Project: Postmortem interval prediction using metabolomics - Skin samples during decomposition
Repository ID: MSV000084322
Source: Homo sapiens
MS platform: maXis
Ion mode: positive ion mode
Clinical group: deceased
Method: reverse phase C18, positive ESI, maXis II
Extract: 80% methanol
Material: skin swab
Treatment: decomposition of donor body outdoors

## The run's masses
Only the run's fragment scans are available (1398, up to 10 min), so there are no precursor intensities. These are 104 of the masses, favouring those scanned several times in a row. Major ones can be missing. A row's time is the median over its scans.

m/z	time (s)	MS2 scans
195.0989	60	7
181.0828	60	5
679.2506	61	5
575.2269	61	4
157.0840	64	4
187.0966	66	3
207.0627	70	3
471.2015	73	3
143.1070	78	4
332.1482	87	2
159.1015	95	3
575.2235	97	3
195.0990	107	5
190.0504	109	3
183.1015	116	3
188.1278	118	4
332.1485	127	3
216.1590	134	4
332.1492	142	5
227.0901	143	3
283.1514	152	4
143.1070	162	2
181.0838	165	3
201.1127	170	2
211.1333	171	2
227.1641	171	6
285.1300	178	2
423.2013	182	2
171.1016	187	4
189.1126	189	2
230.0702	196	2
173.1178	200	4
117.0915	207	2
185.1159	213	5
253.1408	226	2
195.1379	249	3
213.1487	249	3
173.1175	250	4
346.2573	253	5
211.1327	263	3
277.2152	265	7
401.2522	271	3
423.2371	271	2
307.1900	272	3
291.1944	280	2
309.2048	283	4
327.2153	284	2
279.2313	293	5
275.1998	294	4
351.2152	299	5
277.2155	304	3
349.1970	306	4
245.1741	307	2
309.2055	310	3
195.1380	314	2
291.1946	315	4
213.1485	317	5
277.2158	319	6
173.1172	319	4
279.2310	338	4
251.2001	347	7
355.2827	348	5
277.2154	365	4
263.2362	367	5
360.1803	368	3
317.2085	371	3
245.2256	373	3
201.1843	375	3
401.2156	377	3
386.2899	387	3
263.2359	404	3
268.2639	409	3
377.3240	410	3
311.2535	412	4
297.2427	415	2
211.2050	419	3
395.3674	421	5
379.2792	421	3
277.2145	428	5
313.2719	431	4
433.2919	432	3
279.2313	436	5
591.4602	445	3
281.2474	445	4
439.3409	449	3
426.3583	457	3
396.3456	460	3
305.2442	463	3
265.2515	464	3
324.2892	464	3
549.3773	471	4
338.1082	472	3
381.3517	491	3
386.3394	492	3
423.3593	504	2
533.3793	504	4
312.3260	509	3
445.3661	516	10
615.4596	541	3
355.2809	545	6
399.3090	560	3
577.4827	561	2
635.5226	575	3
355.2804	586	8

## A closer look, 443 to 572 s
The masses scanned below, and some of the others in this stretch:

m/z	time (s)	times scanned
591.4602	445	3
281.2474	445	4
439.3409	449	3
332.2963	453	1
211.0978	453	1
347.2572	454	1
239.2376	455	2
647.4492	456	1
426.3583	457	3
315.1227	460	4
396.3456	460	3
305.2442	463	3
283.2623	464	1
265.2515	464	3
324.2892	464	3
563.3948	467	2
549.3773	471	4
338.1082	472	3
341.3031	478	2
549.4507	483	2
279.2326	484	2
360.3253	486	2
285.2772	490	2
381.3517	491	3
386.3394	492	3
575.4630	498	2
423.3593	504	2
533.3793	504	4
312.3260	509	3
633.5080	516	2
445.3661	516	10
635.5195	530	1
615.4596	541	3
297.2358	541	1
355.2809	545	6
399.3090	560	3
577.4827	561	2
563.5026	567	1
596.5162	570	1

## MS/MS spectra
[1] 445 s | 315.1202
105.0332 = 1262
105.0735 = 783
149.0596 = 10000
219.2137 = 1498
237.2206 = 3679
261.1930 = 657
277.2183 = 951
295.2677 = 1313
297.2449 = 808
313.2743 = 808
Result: [M+H]+ of C18H18O5, probably Diethylene glycol dibenzoate, O=C(OCCOCCOC(=O)c1ccccc1)c1ccccc1. A better scan would help confirm this. (p = 0.87).
Peak assignments: 105.0332 = C7H5O+ benzoyl; 149.0596 = C9H9O2+ (*CCOC(=O)c1ccccc1)
Chance of each structure for C18H18O5 [M+H]+: Diethylene glycol dibenzoate, O=C(OCCOCCOC(=O)c1ccccc1)c1ccccc1 (0.87); other (0.13)

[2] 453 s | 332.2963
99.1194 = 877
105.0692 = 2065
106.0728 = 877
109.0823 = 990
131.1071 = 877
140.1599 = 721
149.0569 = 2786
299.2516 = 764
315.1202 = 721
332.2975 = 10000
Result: Composition C22H38NO+; not identified further. A better scan would help confirm this.

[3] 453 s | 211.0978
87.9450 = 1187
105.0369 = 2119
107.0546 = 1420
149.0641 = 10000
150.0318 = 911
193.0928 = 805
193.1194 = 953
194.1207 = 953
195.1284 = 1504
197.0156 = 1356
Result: Composition C11H15O4+; not identified further. A better scan would help confirm this. Much of the strong signal is not assigned to this ion.

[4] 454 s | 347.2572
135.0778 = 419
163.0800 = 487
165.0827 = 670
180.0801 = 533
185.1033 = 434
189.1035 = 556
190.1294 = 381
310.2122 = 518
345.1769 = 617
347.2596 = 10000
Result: Best ion formula, uncertain: C20H36NaO3+. This ion alone may not settle the call.

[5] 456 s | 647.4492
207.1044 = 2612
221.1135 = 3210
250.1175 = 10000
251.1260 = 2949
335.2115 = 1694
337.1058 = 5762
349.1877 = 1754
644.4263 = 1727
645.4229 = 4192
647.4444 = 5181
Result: Likely formula C36H64O8 ([M+Na]+, ion C36H64NaO8+). A better scan would help confirm this. (p = 0.83).
Peak assignments: 221.1135 = C11H18NaO3+; 349.1877 = C16H29O8+; 647.4444 = precursor

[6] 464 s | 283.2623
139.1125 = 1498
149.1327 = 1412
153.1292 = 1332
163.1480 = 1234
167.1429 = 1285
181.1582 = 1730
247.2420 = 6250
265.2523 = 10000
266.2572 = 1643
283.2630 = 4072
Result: Composition C18H35O2+; not identified further. (p = 1.00).
Peak assignments: 139.1125 = C9H15O+; 149.1327 = C11H17+; 153.1292 = C10H17O+; 167.1429 = C11H19O+; 181.1582 = C12H21O+; 247.2420 = C18H31+ loss of 2 H2O; 265.2523 = C18H33O+ loss of H2O; 283.2630 = precursor

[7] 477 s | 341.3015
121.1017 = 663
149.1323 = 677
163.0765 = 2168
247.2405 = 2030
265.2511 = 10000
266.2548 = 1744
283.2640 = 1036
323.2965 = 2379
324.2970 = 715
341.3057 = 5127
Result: Likely formula C21H40O3 ([M+H]+, ion C21H41O3+). (p = 0.91). Likely class: Fatty Acyls.
Peak assignments: 121.1017 = C9H13+; 149.1323 = C11H17+; 247.2405 = C18H31+; 265.2511 = C18H33O+ loss of C3H8O2; 283.2640 = C18H35O2+ loss of C3H6O; 323.2965 = C21H39O2+ loss of H2O; 341.3057 = precursor

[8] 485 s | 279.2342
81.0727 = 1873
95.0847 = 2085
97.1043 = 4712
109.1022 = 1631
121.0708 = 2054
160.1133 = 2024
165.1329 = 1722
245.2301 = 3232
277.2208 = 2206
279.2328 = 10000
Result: Best ion formula, uncertain: C18H31O2+. A better scan would help confirm this. Much of the strong signal is not assigned to this ion.

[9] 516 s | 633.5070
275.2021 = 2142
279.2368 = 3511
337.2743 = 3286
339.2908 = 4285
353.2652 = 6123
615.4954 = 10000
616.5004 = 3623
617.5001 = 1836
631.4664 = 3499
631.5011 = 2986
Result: Best ion formula, uncertain: C39H69O6+. (p = 0.71).
Peak assignments: 275.2021 = C18H27O2+; 337.2743 = C21H37O3+; 339.2908 = C21H39O3+; 353.2652 = C21H37O4+; 615.4954 = C39H67O5+ loss of H2O

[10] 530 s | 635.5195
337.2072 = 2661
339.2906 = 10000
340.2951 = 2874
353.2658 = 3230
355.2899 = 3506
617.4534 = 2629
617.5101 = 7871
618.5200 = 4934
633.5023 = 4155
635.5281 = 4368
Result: Best ion formula, uncertain: C39H71O6+. A better scan would help confirm this.

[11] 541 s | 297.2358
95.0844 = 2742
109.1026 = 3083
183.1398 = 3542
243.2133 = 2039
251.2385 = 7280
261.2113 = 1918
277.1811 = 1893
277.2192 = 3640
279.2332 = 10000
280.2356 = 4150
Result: Low-mass fragments fit 109.1026 C8H13+.

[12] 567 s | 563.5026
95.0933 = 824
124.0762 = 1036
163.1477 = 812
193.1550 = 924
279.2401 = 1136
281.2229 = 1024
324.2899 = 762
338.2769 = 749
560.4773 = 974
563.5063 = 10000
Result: Best ion formula, uncertain: C36H67O4+. A better scan would help confirm this.

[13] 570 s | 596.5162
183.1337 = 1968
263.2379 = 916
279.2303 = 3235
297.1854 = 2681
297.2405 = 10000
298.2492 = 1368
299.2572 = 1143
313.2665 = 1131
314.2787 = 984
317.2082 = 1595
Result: Best ion formula, uncertain: C36H70NO5+.
Peak assignments: 263.2379 = C18H31O+; 279.2303 = C18H31O2+; 297.2405 = C18H33O3+; 299.2572 = C18H35O3+; 317.2082 = C20H29O3+

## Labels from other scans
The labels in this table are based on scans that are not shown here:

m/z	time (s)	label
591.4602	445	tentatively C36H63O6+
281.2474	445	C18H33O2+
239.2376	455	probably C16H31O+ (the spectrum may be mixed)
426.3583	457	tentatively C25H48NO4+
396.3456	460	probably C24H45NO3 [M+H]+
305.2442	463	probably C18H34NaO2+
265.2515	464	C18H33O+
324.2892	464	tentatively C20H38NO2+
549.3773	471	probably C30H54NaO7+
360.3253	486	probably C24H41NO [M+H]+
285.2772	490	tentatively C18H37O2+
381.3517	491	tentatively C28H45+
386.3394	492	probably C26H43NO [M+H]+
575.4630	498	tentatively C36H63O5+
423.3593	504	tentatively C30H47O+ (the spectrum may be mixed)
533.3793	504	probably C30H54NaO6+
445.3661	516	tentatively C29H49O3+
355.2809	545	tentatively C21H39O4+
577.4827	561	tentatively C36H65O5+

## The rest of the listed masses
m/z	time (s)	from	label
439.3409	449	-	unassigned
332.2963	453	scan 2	probably C22H38NO+
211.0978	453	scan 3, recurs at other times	probably C11H15O4+ (the spectrum may be mixed) (perhaps background, or a peak's tail)
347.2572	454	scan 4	tentatively C20H36NaO3+
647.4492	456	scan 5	probably C36H64O8 [M+Na]+
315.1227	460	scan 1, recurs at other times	likely Diethylene glycol dibenzoate, C18H18O5 [M+H]+, usually a lab contaminant (perhaps background, or a peak's tail)
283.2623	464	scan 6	C18H35O2+
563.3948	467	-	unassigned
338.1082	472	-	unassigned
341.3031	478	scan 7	probably C21H40O3 [M+H]+
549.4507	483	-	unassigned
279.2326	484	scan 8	tentatively C18H31O2+ (the spectrum may be mixed)
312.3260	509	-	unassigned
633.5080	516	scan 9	tentatively C39H69O6+
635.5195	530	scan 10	tentatively C39H71O6+
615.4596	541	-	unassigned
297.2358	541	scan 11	unassigned
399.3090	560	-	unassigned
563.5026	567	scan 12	tentatively C36H67O4+
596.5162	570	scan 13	tentatively C36H70NO5+